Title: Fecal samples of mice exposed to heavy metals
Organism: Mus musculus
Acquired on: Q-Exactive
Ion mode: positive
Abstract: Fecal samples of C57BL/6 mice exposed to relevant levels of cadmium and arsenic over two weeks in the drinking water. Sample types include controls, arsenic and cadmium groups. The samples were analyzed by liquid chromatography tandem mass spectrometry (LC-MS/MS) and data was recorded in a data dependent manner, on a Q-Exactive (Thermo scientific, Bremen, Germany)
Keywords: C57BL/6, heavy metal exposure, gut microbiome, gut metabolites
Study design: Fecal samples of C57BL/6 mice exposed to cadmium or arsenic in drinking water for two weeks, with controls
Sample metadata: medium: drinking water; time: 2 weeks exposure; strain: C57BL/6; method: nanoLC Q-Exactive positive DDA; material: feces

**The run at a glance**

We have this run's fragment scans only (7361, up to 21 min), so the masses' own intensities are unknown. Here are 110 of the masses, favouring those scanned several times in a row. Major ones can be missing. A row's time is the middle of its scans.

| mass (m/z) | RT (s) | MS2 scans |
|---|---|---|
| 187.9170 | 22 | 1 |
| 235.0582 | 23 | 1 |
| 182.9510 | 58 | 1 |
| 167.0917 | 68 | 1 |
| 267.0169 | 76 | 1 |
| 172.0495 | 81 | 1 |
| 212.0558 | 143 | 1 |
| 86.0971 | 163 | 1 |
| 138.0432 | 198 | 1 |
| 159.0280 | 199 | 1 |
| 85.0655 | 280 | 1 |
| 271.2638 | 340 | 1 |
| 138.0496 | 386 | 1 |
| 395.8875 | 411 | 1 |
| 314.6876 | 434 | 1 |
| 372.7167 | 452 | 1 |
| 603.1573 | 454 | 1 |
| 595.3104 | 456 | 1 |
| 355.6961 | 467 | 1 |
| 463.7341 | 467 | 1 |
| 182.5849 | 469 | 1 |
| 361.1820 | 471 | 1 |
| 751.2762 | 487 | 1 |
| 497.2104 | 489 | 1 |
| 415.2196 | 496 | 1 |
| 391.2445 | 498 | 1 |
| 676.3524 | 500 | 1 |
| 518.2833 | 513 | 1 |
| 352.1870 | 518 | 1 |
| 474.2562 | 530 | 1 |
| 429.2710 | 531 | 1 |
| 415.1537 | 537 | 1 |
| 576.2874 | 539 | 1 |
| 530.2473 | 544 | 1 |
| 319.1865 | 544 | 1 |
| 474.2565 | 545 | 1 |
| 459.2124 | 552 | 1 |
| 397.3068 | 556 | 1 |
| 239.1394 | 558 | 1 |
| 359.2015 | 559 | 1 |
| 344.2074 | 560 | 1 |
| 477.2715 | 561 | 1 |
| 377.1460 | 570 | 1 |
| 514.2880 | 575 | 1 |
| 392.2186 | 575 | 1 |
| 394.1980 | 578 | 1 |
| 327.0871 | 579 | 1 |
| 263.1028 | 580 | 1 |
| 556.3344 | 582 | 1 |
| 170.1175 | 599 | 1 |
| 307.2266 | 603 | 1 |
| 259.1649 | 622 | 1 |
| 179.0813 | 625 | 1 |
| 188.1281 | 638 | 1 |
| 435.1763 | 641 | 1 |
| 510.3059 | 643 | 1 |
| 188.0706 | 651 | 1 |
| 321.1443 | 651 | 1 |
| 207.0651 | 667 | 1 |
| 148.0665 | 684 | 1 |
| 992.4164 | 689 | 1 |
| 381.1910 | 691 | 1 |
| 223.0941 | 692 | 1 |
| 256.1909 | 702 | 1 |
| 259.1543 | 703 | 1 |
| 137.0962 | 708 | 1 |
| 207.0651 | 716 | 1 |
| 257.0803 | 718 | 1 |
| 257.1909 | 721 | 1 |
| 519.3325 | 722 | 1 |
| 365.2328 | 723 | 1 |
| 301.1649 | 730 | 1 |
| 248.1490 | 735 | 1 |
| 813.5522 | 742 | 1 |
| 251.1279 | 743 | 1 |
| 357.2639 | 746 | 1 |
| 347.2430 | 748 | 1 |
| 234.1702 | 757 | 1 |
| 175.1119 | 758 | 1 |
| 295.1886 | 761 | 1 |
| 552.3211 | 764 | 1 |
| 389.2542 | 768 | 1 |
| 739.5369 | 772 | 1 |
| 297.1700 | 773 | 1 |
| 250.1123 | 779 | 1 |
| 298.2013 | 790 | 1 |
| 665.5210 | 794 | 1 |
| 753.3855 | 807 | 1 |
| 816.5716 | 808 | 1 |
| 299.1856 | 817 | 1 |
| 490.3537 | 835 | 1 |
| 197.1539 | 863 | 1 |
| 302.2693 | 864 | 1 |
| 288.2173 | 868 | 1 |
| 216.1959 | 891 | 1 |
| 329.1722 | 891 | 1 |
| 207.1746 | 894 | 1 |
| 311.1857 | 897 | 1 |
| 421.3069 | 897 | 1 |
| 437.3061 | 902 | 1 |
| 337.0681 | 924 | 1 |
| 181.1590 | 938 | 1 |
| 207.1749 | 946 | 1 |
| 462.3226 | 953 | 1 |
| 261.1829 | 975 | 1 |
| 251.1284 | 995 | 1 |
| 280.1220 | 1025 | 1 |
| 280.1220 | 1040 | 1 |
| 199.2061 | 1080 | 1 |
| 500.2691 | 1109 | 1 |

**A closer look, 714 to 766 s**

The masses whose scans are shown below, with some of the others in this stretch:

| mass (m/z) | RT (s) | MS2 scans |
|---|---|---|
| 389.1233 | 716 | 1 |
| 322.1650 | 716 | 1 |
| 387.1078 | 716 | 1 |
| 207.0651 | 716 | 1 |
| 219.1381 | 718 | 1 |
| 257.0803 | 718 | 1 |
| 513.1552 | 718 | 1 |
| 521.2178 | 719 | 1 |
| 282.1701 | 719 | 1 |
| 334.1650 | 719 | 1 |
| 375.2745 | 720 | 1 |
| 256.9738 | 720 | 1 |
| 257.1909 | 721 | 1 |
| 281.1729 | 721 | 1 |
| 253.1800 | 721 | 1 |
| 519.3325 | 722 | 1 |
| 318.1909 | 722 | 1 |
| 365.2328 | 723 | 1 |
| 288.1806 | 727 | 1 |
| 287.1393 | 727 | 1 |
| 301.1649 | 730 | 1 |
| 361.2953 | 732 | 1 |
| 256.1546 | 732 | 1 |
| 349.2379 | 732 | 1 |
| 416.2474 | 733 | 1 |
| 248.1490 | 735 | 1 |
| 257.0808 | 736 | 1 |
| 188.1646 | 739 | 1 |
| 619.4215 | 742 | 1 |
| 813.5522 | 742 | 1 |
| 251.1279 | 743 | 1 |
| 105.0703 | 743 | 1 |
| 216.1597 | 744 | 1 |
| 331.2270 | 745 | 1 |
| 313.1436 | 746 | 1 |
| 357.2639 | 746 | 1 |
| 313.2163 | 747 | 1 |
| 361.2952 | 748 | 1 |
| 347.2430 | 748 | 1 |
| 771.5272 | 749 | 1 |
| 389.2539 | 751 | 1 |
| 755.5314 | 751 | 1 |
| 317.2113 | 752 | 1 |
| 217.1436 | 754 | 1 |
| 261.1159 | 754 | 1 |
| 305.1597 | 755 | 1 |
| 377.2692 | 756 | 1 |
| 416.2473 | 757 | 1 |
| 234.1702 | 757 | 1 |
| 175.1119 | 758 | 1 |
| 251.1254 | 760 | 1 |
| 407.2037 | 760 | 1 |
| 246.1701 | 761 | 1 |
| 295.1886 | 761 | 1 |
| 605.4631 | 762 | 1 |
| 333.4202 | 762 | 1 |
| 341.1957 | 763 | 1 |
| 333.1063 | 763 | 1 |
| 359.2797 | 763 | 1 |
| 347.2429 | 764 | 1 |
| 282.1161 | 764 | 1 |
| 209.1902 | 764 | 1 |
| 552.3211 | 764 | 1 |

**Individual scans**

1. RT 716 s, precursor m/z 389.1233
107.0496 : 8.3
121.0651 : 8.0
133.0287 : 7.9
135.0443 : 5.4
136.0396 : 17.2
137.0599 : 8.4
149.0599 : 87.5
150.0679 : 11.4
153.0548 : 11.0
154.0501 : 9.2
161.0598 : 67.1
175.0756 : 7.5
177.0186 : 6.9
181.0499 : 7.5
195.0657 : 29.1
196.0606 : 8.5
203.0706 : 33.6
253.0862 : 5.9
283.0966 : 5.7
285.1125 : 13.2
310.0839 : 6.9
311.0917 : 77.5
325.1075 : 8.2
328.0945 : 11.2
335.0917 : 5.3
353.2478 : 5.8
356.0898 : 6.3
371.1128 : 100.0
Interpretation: C20H21O8+; most likely C20H20O8 as [M+H]+. No structure assigned.
Peak assignments:
  107.0496 = C7H7O+
  121.0651 = C8H9O+
  133.0287 = C8H5O2+
  135.0443 = C8H7O2+
  137.0599 = C8H9O2+
  149.0599 = C9H9O2+
  150.0679 = C9H10O2+•
  153.0548 = C8H9O3+
  161.0598 = C10H9O2+
  175.0756 = C11H11O2+
  177.0186 = C9H5O4+
  181.0499 = C9H9O4+
  195.0657 = C10H11O4+
  203.0706 = C12H11O3+
  253.0862 = C16H13O3+
  283.0966 = C17H15O4+
  285.1125 = C17H17O4+
  311.0917 = C18H15O5+
  325.1075 = C19H17O5+
  328.0945 = C18H16O6+•
  335.0917 = C20H15O5+
  371.1128 = C20H19O7+

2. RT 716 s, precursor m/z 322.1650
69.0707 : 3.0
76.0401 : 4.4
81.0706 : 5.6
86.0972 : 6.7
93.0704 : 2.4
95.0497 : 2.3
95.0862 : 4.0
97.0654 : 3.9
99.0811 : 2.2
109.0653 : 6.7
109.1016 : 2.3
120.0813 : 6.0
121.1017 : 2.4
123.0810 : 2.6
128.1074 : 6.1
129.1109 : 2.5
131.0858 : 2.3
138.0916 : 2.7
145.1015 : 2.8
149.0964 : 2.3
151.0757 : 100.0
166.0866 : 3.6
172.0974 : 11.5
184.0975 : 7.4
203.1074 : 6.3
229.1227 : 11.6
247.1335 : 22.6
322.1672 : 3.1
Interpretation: C17H24NO5+; most likely C17H23NO5 as [M+H]+. No structure assigned. Class: Carboxylic acids and derivatives.
Peak assignments:
  76.0401 = C2H6NO2+
  81.0706 = C6H9+
  86.0972 = C5H12N+
  109.0653 = C7H9O+
  120.0813 = C8H10N+
  128.1074 = C7H14NO+
  151.0757 = C9H11O2+
  172.0974 = C8H14NO3+
  184.0975 = C9H14NO3+
  203.1074 = C13H15O2+
  229.1227 = C15H17O2+
  247.1335 = C15H19O3+
  322.1672 = precursor
Possible structures for C17H23NO5 [M+H]+ (probability):
  Cc1c(O)cc2c(c1C)OC(C)(CCC(=O)NCC(=O)O)CC2 (in silico) 0.22
  none of these 0.78

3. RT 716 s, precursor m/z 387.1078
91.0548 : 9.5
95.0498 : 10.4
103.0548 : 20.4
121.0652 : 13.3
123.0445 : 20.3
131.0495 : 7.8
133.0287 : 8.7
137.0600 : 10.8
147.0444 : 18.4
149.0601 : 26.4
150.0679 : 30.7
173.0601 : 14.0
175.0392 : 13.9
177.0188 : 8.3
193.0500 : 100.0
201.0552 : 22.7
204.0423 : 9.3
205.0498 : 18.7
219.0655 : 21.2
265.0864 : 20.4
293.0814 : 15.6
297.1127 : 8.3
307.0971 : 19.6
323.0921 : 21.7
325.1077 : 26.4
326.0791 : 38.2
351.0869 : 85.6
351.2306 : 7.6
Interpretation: C20H19O8+; most likely C20H18O8 as [M+H]+. No structure assigned.
Peak assignments:
  91.0548 = C7H7+
  95.0498 = C6H7O+
  103.0548 = C8H7+
  121.0652 = C8H9O+
  123.0445 = C7H7O2+
  131.0495 = C9H7O+
  133.0287 = C8H5O2+
  137.0600 = C8H9O2+
  147.0444 = C9H7O2+
  149.0601 = C9H9O2+
  150.0679 = C9H10O2+•
  173.0601 = C11H9O2+
  175.0392 = C10H7O3+
  177.0188 = C9H5O4+
  193.0500 = C10H9O4+
  201.0552 = C12H9O3+
  205.0498 = C11H9O4+
  219.0655 = C12H11O4+
  265.0864 = C17H13O3+
  293.0814 = C18H13O4+
  297.1127 = C18H17O4+
  307.0971 = C19H15O4+
  323.0921 = C19H15O5+
  325.1077 = C19H17O5+
  326.0791 = C18H14O6+•
  351.0869 = C20H15O6+
Possible structures for C20H18O8 [M+H]+ (probability):
  DCA-CC, COc1cc(C2Oc3c(OC)cc(C=CC(=O)O)cc3C2C(=O)O)ccc1O 0.09
  COc1cc(C=CC(=O)O)ccc1Oc1cc(C=CC(=O)O)cc(OC)c1O 0.04
  none of these 0.87

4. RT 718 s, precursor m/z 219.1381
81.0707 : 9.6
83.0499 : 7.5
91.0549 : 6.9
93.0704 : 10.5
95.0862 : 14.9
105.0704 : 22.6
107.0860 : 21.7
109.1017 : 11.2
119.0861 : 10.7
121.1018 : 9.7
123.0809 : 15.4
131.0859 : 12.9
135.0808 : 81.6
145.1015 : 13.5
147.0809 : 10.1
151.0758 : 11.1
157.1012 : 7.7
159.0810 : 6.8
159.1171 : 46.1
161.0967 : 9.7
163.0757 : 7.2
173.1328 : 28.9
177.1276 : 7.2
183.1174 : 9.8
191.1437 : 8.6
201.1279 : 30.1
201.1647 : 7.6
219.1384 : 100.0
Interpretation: Composition C14H19O2+; not identified further.
Peak assignments:
  81.0707 = C6H9+
  83.0499 = C5H7O+
  91.0549 = C7H7+
  93.0704 = C7H9+
  95.0862 = C7H11+
  105.0704 = C8H9+
  107.0860 = C8H11+
  109.1017 = C8H13+
  119.0861 = C9H11+
  121.1018 = C9H13+
  123.0809 = C8H11O+
  131.0859 = C10H11+
  135.0808 = C9H11O+
  145.1015 = C11H13+
  147.0809 = C10H11O+
  151.0758 = C9H11O2+
  157.1012 = C12H13+
  159.0810 = C11H11O+
  159.1171 = C12H15+
  161.0967 = C11H13O+
  163.0757 = C10H11O2+
  173.1328 = C13H17+
  177.1276 = C12H17O+
  183.1174 = C14H15+
  191.1437 = C13H19O+
  201.1279 = C14H17O+
  219.1384 = precursor

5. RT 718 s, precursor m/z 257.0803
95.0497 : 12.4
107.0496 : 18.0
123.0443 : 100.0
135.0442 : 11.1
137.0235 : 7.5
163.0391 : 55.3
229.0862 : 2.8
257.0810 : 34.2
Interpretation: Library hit: Dihydrodaidzein; C15H12O4; [M+H]+; O=C1c2ccc(O)cc2OCC1c1ccc(O)cc1. Belongs to Phenylpropanoids and polyketides > Isoflavonoids.
Peak assignments:
  95.0497 = C6H7O+ (piece *c1ccc(O)cc1)
  107.0496 = C7H7O+
  123.0443 = C7H7O2+
  135.0442 = C8H7O2+
  137.0235 = C7H5O3+
  163.0391 = C9H7O3+ (piece *C1COc2cc(O)ccc2C1=O)
  229.0862 = C14H13O3+
  257.0810 = precursor

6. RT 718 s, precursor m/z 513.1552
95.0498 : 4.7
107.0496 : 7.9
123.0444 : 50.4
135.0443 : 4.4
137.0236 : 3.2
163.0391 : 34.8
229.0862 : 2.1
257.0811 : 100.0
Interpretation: Elutes with scan 5, and the two masses fit one molecule, C15H12O4, as [M+H]+ there and [2M+H]+ here. That would make the ion C30H25O8+.
Peak assignments:
  95.0498 = C6H7O+
  107.0496 = C7H7O+
  123.0444 = C7H7O2+
  135.0443 = C8H7O2+
  163.0391 = C9H7O3+
  257.0811 = C15H13O4+

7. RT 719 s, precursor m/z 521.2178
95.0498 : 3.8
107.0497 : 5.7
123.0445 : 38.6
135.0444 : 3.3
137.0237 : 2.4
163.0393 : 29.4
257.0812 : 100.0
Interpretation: Tentative formulas, best first: C30H33O8+, score 0.84. If C30H33O8+: assigned product ions: 257.0812 C15H13O4+, 163.0393 C9H7O3+, 123.0445 C7H7O2+, 107.0497 C7H7O+.

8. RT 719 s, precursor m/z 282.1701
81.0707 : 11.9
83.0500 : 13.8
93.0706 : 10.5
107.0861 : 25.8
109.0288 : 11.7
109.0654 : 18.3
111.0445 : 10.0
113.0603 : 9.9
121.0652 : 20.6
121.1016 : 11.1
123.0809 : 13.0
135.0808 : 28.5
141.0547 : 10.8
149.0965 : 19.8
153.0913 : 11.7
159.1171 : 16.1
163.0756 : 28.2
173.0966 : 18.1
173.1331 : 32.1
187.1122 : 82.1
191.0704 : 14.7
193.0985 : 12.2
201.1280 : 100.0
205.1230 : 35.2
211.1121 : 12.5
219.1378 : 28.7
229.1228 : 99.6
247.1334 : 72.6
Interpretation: Level 3: related to the [M+NH4]+ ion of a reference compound, C=CC(C)(O)CCC=C(C)C1CC=C(C)C(=O)O1, with +O -H2 (+13.9793 Da). Ion C15H24NO4+, neutral C15H20O4. The scaffold is a hypothesis.
Peak assignments:
  81.0707 = C6H9+
  93.0706 = C7H9+
  107.0861 = C8H11+
  109.0288 = C6H5O2+
  109.0654 = C7H9O+
  113.0603 = C6H9O2+
  121.0652 = C8H9O+
  121.1016 = C9H13+
  123.0809 = C8H11O+
  135.0808 = C9H11O+
  141.0547 = C7H9O3+
  149.0965 = C10H13O+
  159.1171 = C12H15+
  173.0966 = C12H13O+
  173.1331 = C13H17+
  187.1122 = C13H15O+
  201.1280 = C14H17O+
  211.1121 = C15H15O+
  229.1228 = C15H17O2+
  247.1334 = C15H19O3+

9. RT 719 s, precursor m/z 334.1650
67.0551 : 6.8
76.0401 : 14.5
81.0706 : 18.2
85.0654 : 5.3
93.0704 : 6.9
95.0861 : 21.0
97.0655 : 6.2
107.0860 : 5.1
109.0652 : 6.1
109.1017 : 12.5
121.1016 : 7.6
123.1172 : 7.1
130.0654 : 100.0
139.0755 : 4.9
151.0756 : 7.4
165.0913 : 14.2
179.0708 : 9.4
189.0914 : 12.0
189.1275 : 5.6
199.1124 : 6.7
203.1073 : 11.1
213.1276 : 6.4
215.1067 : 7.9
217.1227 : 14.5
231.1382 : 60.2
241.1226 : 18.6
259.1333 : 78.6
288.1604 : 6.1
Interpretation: C18H24NO5+; most likely C18H23NO5 as [M+H]+. No structure assigned. Class: Carboxylic acids and derivatives.
Peak assignments:
  67.0551 = C5H7+
  76.0401 = C2H6NO2+
  81.0706 = C6H9+
  85.0654 = C5H9O+
  93.0704 = C7H9+
  95.0861 = C7H11+
  97.0655 = C6H9O+
  107.0860 = C8H11+
  109.0652 = C7H9O+
  109.1017 = C8H13+
  121.1016 = C9H13+
  123.1172 = C9H15+
  130.0654 = C9H8N+
  139.0755 = C8H11O2+
  151.0756 = C9H11O2+
  165.0913 = C10H13O2+
  179.0708 = C10H11O3+
  189.0914 = C12H13O2+
  189.1275 = C13H17O+
  199.1124 = C14H15O+
  203.1073 = C13H15O2+
  213.1276 = C15H17O+
  215.1067 = C14H15O2+
  217.1227 = C14H17O2+
  231.1382 = C15H19O2+
  241.1226 = C16H17O2+
  259.1333 = C16H19O3+
  288.1604 = C17H22NO3+

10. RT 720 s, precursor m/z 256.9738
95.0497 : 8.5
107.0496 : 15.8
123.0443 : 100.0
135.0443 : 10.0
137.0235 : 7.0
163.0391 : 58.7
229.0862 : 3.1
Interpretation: Unknown.

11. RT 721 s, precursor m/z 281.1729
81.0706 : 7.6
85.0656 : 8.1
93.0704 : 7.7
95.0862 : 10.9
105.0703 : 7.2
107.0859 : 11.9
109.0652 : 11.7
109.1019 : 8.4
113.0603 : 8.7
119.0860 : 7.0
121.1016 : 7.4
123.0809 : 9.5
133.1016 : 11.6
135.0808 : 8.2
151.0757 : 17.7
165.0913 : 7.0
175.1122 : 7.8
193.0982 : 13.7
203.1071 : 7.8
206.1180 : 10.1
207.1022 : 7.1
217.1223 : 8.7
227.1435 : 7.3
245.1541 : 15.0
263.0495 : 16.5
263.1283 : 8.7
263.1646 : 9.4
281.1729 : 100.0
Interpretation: Composition C14H26NaO4+; not identified further. This ion alone may not settle the call.
Peak assignments:
  81.0706 = C6H9+
  85.0656 = C5H9O+
  93.0704 = C7H9+
  95.0862 = C7H11+
  105.0703 = C8H9+
  107.0859 = C8H11+
  109.0652 = C7H9O+
  109.1019 = C8H13+
  113.0603 = C6H9O2+
  119.0860 = C9H11+
  121.1016 = C9H13+
  123.0809 = C8H11O+
  133.1016 = C10H13+
  135.0808 = C9H11O+
  151.0757 = C9H11O2+
  175.1122 = C12H15O+
  281.1729 = precursor

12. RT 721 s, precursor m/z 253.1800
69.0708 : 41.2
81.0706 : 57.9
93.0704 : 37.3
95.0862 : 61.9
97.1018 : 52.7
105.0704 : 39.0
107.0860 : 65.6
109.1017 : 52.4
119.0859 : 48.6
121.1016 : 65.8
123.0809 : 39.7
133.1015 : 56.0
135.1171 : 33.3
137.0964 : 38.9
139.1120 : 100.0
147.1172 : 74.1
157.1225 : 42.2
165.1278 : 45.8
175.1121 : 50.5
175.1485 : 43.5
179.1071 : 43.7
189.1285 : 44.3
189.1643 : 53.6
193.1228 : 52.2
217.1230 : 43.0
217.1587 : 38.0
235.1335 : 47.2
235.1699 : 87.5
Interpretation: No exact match. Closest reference: 5-hydroxyculmorin, CC1(C)C(O)CCC2(C)C3C(O)CC2(C)C(O)C31 ([M+H-H2O]+ 237.1849), shifted by +15.9949 (+O). That gives C15H25O3+. The link is tentative.
Peak assignments:
  69.0708 = C5H9+
  81.0706 = C6H9+
  93.0704 = C7H9+
  95.0862 = C7H11+
  97.1018 = C7H13+
  105.0704 = C8H9+
  107.0860 = C8H11+
  109.1017 = C8H13+
  119.0859 = C9H11+
  121.1016 = C9H13+
  123.0809 = C8H11O+
  133.1015 = C10H13+
  135.1171 = C10H15+
  137.0964 = C9H13O+
  139.1120 = C9H15O+
  147.1172 = C11H15+
  165.1278 = C11H17O+
  175.1121 = C12H15O+
  175.1485 = C13H19+
  179.1071 = C11H15O2+
  189.1285 = C13H17O+
  193.1228 = C12H17O2+
  217.1587 = C15H21O+
  235.1699 = C15H23O2+

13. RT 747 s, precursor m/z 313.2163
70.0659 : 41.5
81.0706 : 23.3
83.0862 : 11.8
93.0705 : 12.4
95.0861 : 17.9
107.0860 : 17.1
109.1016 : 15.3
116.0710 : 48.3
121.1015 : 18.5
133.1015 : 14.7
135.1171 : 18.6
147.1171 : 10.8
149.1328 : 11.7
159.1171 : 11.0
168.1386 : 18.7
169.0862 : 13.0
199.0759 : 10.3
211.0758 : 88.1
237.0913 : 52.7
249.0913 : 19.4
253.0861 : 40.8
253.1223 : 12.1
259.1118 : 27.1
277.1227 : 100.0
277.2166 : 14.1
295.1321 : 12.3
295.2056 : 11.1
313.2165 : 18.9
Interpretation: Losses from the precursor: H2O to 295.2056. Fragments with one fitting formula: 159.1171 C12H15+, 149.1328 C11H17+, 147.1171 C11H15+, 135.1171 C10H15+, 133.1015 C10H13+, 121.1015 C9H13+, 109.1016 C8H13+, 107.0860 C8H11+, 95.0861 C7H11+, 93.0705 C7H9+, 83.0862 C6H11+, 81.0706 C6H9+, 70.0659 C4H8N+. Possible markers: 70.0659 (proline immonium).

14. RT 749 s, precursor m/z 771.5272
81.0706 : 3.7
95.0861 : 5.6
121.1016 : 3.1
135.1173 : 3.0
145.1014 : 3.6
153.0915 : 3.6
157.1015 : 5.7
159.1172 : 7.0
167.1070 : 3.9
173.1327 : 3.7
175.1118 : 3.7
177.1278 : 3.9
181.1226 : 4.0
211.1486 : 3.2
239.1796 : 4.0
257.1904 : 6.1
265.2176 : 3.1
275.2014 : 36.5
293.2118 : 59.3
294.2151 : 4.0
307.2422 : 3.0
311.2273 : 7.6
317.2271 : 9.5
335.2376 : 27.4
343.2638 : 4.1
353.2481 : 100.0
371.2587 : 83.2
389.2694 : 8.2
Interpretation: Fragments with one fitting formula: 159.1172 C12H15+, 157.1015 C12H13+, 95.0861 C7H11+.

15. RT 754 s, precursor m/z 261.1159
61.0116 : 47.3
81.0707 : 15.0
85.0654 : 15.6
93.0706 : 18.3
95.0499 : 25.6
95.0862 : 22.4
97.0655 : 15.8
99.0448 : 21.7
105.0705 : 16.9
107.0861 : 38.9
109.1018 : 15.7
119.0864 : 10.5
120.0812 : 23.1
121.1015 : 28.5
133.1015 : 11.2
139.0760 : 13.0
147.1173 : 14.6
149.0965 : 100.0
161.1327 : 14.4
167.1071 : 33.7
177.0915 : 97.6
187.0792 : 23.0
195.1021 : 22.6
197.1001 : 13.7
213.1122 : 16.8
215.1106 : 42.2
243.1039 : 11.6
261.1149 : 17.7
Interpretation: Best formula C12H20O4S as [M+H]+; not identified further.
Peak assignments:
  61.0116 = C2H5S+
  81.0707 = C6H9+
  85.0654 = C5H9O+
  93.0706 = C7H9+
  95.0499 = C6H7O+
  95.0862 = C7H11+
  97.0655 = C6H9O+
  99.0448 = C5H7O2+
  105.0705 = C8H9+
  107.0861 = C8H11+
  109.1018 = C8H13+
  119.0864 = C9H11+
  121.1015 = C9H13+
  133.1015 = C10H13+
  139.0760 = C8H11O2+
  147.1173 = C11H15+
  149.0965 = C10H13O+
  161.1327 = C12H17+
  167.1071 = C10H15O2+
  177.0915 = C11H13O2+
  187.0792 = C9H15O2S+
  195.1021 = C11H15O3+
  197.1001 = C11H17OS+
  213.1122 = C11H17O4+
  215.1106 = C11H19O2S+
  261.1149 = precursor

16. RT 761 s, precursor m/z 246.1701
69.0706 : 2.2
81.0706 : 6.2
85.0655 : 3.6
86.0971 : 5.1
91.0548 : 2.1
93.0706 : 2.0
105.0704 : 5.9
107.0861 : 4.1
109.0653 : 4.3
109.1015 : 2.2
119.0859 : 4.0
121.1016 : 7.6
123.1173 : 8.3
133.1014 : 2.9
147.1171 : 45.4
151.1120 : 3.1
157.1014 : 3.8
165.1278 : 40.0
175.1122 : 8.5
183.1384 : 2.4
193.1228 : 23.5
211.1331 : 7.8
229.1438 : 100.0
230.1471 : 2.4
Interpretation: Probably FA 12:2;O2, C12H20O4, as [M+NH4]+.
Peak assignments:
  81.0706 = C6H9+
  105.0704 = C8H9+
  107.0861 = C8H11+
  109.0653 = C7H9O+
  121.1016 = C9H13+
  123.1173 = C9H15+
  147.1171 = C11H15+
  165.1278 = C11H17O+
  175.1122 = C12H15O+
  193.1228 = C12H17O2+
  211.1331 = C12H19O3+
  229.1438 = C12H21O4+

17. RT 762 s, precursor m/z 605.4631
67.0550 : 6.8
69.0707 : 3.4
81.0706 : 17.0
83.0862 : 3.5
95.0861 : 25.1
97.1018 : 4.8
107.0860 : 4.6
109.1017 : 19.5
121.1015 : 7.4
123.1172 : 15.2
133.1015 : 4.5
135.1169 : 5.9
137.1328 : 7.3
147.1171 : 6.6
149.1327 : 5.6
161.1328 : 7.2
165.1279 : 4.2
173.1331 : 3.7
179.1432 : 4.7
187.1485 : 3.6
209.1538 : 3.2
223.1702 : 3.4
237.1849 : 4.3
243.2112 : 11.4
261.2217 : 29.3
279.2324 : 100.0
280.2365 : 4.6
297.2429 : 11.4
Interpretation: Tentative formulas, best first: C33H65O9+, score 0.66. Top candidate: [M+H]+ of C33H64O9. If C33H65O9+: fragments: 297.2429 C18H33O3+, 279.2324 C18H31O2+, 261.2217 C18H29O+, 243.2112 C18H27+, 237.1849 C15H25O2+, 179.1432 C12H19O+, 165.1279 C11H17O+, 161.1328 C12H17+, 149.1327 C11H17+, 147.1171 C11H15+, 137.1328 C10H17+, 135.1169 C10H15+, 133.1015 C10H13+, 123.1172 C9H15+, 121.1015 C9H13+, 109.1017 C8H13+, 107.0860 C8H11+, 97.1018 C7H13+, 95.0861 C7H11+, 81.0706 C6H9+, 67.0550 C5H7+.

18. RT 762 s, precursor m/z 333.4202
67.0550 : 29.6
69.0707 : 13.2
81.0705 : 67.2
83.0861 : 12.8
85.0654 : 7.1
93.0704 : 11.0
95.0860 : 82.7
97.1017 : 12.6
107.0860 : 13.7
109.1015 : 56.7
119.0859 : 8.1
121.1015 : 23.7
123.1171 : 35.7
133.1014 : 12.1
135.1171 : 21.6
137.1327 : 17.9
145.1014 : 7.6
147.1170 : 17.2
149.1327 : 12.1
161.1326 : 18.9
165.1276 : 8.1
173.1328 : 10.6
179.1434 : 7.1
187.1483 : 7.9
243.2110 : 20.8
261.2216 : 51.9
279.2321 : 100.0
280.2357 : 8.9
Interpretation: Fragments with one fitting formula: 133.1014 C10H13+, 123.1171 C9H15+, 121.1015 C9H13+, 119.0859 C9H11+, 109.1015 C8H13+, 107.0860 C8H11+, 97.1017 C7H13+, 95.0860 C7H11+, 93.0704 C7H9+, 85.0654 C5H9O+, 83.0861 C6H11+, 81.0705 C6H9+, 69.0707 C5H9+, 67.0550 C5H7+.

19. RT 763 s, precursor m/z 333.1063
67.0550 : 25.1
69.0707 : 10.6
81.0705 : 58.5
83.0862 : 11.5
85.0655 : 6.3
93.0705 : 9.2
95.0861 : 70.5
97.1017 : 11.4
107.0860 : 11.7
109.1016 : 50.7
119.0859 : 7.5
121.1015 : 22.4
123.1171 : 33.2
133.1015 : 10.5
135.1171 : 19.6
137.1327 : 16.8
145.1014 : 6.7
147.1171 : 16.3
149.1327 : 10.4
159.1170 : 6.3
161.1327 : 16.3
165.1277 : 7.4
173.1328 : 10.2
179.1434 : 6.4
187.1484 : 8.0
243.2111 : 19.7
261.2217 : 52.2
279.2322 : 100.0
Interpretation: Tentative composition C14H18N2NaO6+. This ion alone may not settle the call.
Peak assignments:
  67.0550 = C5H7+
  69.0707 = C5H9+
  81.0705 = C6H9+
  83.0862 = C6H11+
  85.0655 = C5H9O+
  93.0705 = C7H9+
  95.0861 = C7H11+
  97.1017 = C7H13+
  107.0860 = C8H11+
  109.1016 = C8H13+
  119.0859 = C9H11+
  121.1015 = C9H13+
  123.1171 = C9H15+
  133.1015 = C10H13+
  135.1171 = C10H15+
  137.1327 = C10H17+
  145.1014 = C11H13+
  147.1171 = C11H15+
  149.1327 = C11H17+
  159.1170 = C12H15+
  161.1327 = C12H17+
  165.1277 = C11H17O+
  173.1328 = C13H17+

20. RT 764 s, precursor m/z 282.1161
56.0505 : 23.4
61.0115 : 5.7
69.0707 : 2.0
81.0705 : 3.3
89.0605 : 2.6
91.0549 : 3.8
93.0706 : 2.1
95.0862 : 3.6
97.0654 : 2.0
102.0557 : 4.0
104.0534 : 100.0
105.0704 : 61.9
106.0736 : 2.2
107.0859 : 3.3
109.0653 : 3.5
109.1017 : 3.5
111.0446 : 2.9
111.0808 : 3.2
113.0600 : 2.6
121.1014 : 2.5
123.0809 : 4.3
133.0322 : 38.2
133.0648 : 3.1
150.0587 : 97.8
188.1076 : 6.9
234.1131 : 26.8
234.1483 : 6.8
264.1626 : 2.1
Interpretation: C14H20NO3S+; most likely C14H19NO3S as [M+H]+. No structure assigned. Class: Carboxylic acids and derivatives.
Peak assignments:
  56.0505 = C3H6N+
  61.0115 = C2H5S+
  104.0534 = C4H10NS+
  105.0704 = C8H9+
  123.0809 = C8H11O+
  133.0322 = C5H9O2S+
  150.0587 = C5H12NO2S+
  188.1076 = C12H14NO+
  234.1131 = C13H16NO3+

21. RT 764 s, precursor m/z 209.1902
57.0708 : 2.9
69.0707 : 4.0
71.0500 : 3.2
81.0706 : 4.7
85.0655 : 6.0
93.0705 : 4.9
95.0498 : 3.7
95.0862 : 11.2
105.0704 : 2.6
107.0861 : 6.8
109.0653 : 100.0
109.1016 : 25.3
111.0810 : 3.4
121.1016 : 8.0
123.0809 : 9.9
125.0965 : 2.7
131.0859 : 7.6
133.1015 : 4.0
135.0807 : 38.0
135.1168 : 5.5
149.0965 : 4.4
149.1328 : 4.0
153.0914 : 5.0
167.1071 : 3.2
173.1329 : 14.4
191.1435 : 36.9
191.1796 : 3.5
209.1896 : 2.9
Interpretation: C14H25O+; most likely C14H24O as [M+H]+. No structure assigned.
Peak assignments:
  81.0706 = C6H9+
  85.0655 = C5H9O+
  93.0705 = C7H9+
  95.0862 = C7H11+
  107.0861 = C8H11+
  109.0653 = C7H9O+
  109.1016 = C8H13+
  121.1016 = C9H13+
  123.0809 = C8H11O+
  135.1168 = C10H15+
  209.1896 = precursor

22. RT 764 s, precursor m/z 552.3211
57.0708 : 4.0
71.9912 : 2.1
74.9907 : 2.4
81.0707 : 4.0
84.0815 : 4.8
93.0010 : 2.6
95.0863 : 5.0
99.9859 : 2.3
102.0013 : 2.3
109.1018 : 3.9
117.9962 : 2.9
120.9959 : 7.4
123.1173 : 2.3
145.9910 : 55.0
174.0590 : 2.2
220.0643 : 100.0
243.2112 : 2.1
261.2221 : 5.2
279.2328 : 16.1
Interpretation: Tentative formulas, best first: C26H50NO9S+, score 0.16.

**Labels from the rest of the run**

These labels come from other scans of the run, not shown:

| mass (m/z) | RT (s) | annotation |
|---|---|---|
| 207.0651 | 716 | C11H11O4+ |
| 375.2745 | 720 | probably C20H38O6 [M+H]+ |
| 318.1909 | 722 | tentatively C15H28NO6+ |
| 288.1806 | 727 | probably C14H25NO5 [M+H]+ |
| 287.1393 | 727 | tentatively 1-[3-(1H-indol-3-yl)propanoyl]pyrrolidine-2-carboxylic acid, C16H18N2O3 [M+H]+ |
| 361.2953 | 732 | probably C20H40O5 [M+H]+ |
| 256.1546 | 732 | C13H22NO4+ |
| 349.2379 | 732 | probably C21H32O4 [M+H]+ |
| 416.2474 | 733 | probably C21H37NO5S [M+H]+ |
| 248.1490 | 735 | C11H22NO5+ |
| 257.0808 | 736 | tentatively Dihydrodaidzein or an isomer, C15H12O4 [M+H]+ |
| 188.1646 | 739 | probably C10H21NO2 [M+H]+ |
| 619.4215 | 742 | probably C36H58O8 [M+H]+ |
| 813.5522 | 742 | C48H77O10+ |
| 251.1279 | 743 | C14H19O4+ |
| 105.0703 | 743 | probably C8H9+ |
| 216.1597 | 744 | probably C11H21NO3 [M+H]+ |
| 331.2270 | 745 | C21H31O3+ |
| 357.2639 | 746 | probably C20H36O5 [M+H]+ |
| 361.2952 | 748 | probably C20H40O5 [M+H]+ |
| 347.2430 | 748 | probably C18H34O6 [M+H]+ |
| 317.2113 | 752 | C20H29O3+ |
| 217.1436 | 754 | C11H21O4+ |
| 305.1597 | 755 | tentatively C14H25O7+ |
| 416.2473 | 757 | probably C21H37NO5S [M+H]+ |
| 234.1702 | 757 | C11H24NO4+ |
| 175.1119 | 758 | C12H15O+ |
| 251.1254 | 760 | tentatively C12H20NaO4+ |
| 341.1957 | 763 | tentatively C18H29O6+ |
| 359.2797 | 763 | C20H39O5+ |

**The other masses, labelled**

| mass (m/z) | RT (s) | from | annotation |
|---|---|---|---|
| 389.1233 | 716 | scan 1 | probably C20H20O8 [M+H]+ |
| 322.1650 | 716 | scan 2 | probably C17H23NO5 [M+H]+ |
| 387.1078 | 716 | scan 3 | probably C20H18O8 [M+H]+ |
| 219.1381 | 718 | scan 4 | C14H19O2+ |
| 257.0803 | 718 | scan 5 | putatively Dihydrodaidzein, C15H12O4 [M+H]+ |
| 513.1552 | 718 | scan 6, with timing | probably [2M+H]+ of the molecule that gives 257.0803 (putatively Dihydrodaidzein) |
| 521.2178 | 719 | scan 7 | not assigned |
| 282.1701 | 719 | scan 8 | probably C15H20O4 [M+NH4]+ |
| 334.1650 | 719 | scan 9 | probably C18H23NO5 [M+H]+ |
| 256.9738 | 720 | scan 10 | not assigned |
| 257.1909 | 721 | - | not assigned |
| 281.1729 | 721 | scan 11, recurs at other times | probably C14H26NaO4+ (perhaps background, or a peak's tail) |
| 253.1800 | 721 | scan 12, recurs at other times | C15H25O3+ (perhaps background, or a peak's tail) |
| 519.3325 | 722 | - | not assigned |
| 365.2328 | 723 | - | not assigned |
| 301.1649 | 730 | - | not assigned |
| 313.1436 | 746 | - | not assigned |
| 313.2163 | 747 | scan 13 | not assigned |
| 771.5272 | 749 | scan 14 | not assigned |
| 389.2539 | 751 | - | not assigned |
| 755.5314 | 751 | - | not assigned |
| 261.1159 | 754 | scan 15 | probably C12H20O4S [M+H]+ |
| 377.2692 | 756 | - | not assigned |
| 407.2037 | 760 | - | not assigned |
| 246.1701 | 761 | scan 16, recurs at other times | likely FA 12:2;O2, C12H20O4 [M+NH4]+ (perhaps background, or a peak's tail) |
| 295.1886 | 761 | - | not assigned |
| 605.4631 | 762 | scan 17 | not assigned |
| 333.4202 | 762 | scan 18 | not assigned |
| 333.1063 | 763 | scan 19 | tentatively C14H18N2NaO6+ |
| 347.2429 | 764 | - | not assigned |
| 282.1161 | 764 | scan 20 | probably C14H19NO3S [M+H]+ |
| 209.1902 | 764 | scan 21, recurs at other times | probably C14H24O [M+H]+ (perhaps background, or a peak's tail) |
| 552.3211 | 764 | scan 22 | not assigned |

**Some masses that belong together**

- At 718 s, 2 masses probably come from one molecule, putatively Dihydrodaidzein (C15H12O4): 257.0803 [M+H]+ and 513.1552 [2M+H]+.